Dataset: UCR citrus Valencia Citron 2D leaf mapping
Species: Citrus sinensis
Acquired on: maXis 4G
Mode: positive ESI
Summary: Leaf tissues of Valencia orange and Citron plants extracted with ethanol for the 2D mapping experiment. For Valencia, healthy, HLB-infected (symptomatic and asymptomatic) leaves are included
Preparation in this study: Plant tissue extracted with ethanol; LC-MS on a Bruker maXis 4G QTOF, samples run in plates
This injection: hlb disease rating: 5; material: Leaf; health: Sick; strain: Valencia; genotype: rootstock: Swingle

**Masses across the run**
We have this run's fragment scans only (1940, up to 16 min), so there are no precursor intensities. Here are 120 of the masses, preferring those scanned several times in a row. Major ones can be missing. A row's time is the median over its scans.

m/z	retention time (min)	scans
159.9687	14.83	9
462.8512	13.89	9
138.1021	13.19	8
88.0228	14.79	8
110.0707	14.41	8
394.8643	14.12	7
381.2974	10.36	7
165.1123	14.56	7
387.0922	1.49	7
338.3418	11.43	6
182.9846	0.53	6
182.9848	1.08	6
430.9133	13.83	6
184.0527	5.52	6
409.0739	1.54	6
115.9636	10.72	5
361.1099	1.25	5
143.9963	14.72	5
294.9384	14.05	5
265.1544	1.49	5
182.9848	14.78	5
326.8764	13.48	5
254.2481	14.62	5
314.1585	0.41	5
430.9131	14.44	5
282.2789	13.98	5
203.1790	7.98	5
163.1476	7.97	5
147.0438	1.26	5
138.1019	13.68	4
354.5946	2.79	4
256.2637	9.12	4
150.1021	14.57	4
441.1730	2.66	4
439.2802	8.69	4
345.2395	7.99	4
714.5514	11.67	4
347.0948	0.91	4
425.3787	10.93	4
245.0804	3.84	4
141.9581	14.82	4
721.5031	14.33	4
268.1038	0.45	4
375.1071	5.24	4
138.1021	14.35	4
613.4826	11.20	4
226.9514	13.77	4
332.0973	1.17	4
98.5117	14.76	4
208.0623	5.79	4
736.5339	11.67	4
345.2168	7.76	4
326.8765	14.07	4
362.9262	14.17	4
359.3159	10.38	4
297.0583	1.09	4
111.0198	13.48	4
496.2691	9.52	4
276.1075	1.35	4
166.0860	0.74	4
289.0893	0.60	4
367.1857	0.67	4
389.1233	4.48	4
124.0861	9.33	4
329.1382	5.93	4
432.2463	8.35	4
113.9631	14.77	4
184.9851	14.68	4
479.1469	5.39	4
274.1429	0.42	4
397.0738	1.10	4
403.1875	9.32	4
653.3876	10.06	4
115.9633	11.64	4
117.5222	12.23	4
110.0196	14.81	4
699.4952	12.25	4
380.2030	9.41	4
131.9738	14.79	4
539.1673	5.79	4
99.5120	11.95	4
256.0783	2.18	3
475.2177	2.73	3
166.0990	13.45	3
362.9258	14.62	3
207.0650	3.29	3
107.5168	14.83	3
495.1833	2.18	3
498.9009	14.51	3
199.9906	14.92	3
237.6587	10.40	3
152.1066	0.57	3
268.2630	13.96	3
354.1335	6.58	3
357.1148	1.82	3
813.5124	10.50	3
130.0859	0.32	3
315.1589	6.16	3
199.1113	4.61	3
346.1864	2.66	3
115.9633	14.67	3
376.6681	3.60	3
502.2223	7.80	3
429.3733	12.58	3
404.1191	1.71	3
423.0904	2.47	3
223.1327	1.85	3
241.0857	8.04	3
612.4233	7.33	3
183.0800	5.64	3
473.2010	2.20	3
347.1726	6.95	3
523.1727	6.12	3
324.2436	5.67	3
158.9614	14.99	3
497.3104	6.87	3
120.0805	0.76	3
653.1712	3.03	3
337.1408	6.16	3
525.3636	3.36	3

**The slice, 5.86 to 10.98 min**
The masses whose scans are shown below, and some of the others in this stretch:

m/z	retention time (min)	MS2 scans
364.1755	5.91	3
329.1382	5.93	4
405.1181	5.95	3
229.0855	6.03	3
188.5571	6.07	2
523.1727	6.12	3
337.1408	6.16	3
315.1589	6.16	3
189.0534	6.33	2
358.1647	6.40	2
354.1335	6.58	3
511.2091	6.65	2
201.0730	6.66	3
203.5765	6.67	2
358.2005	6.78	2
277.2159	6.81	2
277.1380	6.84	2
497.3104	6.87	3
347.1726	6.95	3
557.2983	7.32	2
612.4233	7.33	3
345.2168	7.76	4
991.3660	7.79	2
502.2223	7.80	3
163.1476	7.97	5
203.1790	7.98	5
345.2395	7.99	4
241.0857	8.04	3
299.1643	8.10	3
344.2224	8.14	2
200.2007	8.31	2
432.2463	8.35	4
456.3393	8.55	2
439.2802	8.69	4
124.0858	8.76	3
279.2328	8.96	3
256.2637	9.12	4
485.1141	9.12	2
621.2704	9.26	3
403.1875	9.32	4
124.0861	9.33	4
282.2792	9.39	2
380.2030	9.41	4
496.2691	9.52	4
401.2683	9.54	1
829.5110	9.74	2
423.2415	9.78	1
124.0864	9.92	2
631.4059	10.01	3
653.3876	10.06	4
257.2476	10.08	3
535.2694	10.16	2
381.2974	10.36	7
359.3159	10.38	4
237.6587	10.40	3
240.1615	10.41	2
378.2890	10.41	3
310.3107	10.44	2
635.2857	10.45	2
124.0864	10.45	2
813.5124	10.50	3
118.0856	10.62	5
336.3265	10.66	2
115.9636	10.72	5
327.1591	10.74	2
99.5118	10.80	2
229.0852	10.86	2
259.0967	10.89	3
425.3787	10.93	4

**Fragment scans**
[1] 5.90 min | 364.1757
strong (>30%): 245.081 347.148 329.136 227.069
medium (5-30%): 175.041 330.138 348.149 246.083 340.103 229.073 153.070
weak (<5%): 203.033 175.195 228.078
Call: Ion formula C19H26NO6+; adduct and structure open. Likely class: Coumarins and derivatives.
Fragment ions: 153.070 = C12H9+ | 203.033 = C11H7O4+ | 245.081 = C14H13O4+ | 329.136 = C19H21O5+ | 347.148 = C19H23O6+

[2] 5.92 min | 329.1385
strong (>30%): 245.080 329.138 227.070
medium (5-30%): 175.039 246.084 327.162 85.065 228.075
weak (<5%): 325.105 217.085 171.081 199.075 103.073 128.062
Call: Ion formula C19H21O5+; adduct and structure open. Likely class: Coumarins and derivatives.
Possible structures for C19H22O6 [M+H-H2O]+ (probability): CC(C)CC(=O)OC1C(O)c2c(ccc3ccc(=O)oc23)OC1(C)C, p=13% | not listed, p=87%
Fragment ions: 85.065 = C5H9O+ | 175.039 = C10H7O3+ | 227.070 = C14H11O3+ | 245.080 = C14H13O4+ | 329.138 = C19H21O5+ (precursor)

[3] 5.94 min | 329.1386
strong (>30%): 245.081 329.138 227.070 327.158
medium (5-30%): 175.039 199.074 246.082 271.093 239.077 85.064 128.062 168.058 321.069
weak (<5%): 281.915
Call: Ion formula C19H21O5+; adduct and structure open. Likely class: Coumarins and derivatives.
Fragment ions: 85.064 = C5H9O+ | 175.039 = C10H7O3+ | 199.074 = C13H11O2+ | 227.070 = C14H11O3+ | 245.081 = C14H13O4+ | 271.093 = C16H15O4+ | 329.138 = C19H21O5+ (precursor)

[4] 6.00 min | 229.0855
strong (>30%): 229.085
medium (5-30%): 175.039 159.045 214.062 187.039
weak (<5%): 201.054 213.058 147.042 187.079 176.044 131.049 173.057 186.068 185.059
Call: Ion C14H13O3+, likely [M+H]+ of C14H12O3; structure open.
Possible structures for C14H12O3 [M+H]+ (probability): Seselin, CC1(C)C=Cc2c(ccc3ccc(=O)oc23)O1, p=19% | Xanthyletin, CC1(C)C=Cc2cc3ccc(=O)oc3cc2O1, p=11% | not listed, p=70%
Fragment ions: 131.049 = C9H7O+ | 159.045 = C10H7O2+ | 175.039 = C10H7O3+ | 185.059 = C12H9O2+ | 187.039 = C11H7O3+ | 201.054 = C12H9O3+ | 229.085 = C14H13O3+ (precursor)

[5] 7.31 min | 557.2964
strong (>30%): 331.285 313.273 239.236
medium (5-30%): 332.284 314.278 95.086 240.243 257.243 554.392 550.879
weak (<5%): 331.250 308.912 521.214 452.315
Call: Ion C25H49O11S+, likely [M+H]+ of C25H48O11S; structure open. Likely class: Glycerolipids.
Fragment ions: 95.086 = C7H11+ | 239.236 = C16H31O+ | 313.273 = C19H37O3+ | 331.250 = C18H35O5+ | 331.285 = C19H39O4+

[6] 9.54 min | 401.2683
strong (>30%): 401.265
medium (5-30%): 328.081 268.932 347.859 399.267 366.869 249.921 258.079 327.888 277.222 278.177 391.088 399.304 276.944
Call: Best ion formula, uncertain: C23H38NaO4+. This ion alone may not settle the call.

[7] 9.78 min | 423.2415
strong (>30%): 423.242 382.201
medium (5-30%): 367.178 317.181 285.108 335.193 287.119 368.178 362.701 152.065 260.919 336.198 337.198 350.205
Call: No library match. No confident formula. Precursor loses C4H8 to 367.178.

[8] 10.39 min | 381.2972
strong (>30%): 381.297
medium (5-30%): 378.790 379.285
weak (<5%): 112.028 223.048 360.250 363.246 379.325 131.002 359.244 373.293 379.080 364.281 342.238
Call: Ion formula C21H42NaO4+; adduct and structure open. This ion alone may not settle the call.

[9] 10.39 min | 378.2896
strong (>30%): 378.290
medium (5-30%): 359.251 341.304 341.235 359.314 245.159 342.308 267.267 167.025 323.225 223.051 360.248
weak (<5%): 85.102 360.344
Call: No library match. No confident formula. By mass alone: 85.102 C6H13+.

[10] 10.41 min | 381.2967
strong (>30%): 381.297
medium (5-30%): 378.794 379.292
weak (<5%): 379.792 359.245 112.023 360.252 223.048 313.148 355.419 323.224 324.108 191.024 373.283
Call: Ion formula C21H42NaO4+; adduct and structure open. This ion alone may not settle the call.

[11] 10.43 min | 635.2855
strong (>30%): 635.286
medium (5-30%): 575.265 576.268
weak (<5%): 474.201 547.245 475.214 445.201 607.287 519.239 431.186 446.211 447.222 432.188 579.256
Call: Ion C37H39N4O6+, likely [M+H]+ of C37H38N4O6; structure open. Likely class: Tetrapyrroles and derivatives.
Fragment ions: 432.188 = C25H26N3O4+ | 446.211 = C31H28NO2+ | 447.222 = C22H31N4O6+ | 519.239 = C32H31N4O3+ | 575.265 = C35H35N4O4+ | 579.256 = C34H35N4O5+ | 607.287 = C36H39N4O5+ | 635.286 = C37H39N4O6+ (precursor)

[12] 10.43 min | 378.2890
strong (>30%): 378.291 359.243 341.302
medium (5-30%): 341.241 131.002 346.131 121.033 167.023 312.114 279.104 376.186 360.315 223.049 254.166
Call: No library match. No confident formula.

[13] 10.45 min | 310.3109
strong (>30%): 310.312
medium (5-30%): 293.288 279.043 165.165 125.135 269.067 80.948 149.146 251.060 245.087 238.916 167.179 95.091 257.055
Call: Best ion formula, uncertain: C20H40NO+. This scan alone may not settle the call.

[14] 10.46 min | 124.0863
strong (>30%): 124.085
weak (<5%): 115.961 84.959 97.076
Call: Best ion formula, uncertain: C6H10N3+.

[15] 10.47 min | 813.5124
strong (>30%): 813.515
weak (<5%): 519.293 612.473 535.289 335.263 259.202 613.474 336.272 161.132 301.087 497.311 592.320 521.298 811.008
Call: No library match. No confident formula. By mass alone: 161.132 C12H17+.

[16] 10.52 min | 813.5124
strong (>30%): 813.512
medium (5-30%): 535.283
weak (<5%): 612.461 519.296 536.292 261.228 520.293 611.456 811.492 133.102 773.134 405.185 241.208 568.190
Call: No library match. No confident formula. By mass alone: 133.102 C10H13+.

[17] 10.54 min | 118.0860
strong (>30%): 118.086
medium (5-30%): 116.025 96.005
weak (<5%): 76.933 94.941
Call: Ion formula C5H12NO2+; adduct and structure open.

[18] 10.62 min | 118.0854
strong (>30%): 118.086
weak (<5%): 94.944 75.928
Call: Best ion formula, uncertain: C5H12NO2+. This scan alone may not settle the call.

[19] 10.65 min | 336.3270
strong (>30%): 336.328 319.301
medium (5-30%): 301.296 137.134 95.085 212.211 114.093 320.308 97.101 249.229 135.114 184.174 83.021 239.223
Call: Best ion formula, uncertain: C22H42NO+.

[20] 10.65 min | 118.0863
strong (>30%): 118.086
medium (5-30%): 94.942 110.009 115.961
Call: Best ion formula, uncertain: C5H12NO2+.

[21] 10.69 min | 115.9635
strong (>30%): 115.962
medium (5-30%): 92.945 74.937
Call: Likely inorganic or metal-containing ion. This scan alone may not settle the call.

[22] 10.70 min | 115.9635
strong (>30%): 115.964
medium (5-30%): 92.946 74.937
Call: Likely inorganic or metal-containing ion. This scan alone may not settle the call.

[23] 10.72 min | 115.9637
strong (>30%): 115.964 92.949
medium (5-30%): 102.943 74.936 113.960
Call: Probably not a sample metabolite as such: nickel adduct ion, NiC2H4NO+.

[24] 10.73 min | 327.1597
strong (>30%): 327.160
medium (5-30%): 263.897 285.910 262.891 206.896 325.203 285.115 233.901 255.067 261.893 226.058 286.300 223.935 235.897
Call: Best ion formula, uncertain: C20H23O4+. This scan alone may not settle the call.

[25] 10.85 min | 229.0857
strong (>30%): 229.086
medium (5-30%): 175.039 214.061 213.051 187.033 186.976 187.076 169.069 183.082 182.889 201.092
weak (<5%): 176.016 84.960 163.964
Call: Ion C14H13O3+, likely [M+H]+ of C14H12O3; structure open.

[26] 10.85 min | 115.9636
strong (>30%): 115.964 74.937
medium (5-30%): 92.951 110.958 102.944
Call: Likely inorganic or metal-containing ion.

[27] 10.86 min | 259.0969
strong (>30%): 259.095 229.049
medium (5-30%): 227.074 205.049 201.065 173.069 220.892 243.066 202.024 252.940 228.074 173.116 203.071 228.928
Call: Ion formula C15H15O4+; adduct and structure open.

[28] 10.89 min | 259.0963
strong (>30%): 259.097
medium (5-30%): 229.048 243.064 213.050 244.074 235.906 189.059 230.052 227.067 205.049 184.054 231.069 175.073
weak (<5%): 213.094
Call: Ion formula C15H15O4+; adduct and structure open.

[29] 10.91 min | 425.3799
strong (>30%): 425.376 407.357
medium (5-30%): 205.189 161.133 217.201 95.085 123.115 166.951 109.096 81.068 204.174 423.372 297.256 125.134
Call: Ion formula C30H49O+; adduct and structure open. This scan alone may not settle the call. Some main peaks are unassigned, so the spectrum may be mixed.

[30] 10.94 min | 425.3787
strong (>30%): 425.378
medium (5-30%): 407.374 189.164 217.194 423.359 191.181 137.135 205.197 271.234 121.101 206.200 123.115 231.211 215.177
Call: Ion formula C30H49O+; adduct and structure open.

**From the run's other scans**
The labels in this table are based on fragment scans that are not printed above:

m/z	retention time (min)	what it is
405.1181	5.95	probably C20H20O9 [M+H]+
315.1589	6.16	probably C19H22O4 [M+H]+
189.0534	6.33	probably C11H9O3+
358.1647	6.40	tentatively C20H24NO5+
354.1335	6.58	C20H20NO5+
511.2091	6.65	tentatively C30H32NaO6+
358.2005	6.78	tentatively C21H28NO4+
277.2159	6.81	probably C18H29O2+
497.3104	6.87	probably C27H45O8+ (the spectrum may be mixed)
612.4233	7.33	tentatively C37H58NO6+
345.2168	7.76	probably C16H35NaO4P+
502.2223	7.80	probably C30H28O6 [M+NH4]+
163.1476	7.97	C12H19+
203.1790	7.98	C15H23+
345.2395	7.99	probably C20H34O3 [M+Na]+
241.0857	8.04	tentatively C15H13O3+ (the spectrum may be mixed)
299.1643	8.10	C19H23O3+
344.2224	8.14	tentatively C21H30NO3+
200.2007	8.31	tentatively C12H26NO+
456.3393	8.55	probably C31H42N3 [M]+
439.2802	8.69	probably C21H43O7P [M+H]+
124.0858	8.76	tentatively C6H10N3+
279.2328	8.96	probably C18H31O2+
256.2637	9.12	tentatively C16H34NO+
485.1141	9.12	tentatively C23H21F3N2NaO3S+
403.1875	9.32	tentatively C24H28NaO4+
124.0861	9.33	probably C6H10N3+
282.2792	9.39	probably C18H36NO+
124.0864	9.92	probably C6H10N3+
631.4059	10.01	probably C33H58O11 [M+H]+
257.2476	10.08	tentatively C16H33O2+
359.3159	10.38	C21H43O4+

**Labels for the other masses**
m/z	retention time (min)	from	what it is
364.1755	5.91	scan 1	C19H26NO6+
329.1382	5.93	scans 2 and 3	C19H21O5+
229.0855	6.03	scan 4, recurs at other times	probably C14H12O3 [M+H]+ (perhaps background, or a peak's tail)
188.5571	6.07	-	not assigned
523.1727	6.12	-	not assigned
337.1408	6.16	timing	probably [M+Na]+ of the molecule that gives 315.1589 (C19H22O4)
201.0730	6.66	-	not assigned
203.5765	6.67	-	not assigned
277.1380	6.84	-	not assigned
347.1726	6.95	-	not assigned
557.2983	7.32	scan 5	probably C25H48O11S [M+H]+
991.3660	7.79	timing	probably [2M+Na]+ of the molecule that gives 502.2223 (C30H28O6)
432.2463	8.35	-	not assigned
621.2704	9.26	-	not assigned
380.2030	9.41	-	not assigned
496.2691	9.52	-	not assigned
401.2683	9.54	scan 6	tentatively C23H38NaO4+
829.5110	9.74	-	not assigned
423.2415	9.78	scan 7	not assigned
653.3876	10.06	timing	probably [M+Na]+ of the molecule that gives 631.4059 (C33H58O11)
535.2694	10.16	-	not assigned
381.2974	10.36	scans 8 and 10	probably C21H42NaO4+
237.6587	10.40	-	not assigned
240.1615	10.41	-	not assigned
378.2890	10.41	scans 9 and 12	not assigned
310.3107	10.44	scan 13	tentatively C20H40NO+
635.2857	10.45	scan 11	probably C37H38N4O6 [M+H]+
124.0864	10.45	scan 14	tentatively C6H10N3+
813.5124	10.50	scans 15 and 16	not assigned
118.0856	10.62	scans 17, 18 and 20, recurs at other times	probably C5H12NO2+ (perhaps background, or a peak's tail)
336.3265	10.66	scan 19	tentatively C22H42NO+
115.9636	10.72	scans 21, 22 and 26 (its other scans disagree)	probably an inorganic or metal-containing ion
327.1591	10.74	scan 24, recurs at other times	tentatively C20H23O4+ (perhaps background, or a peak's tail)
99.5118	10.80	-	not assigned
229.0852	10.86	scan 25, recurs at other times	probably C14H12O3 [M+H]+ (perhaps background, or a peak's tail)
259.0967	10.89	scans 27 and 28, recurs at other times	probably C15H15O4+ (perhaps background, or a peak's tail)
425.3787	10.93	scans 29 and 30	probably C30H49O+ (the spectrum may be mixed)

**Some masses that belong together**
- At 6.16 min, 2 masses probably come from one molecule, C19H22O4: 315.1589 [M+H]+ and 337.1408 [M+Na]+.
- At 7.80 min, 2 masses probably come from one molecule, C30H28O6: 502.2223 [M+NH4]+ and 991.3660 [2M+Na]+.
- At 10.01 min, 2 masses probably come from one molecule, C33H58O11: 631.4059 [M+H]+ and 653.3876 [M+Na]+.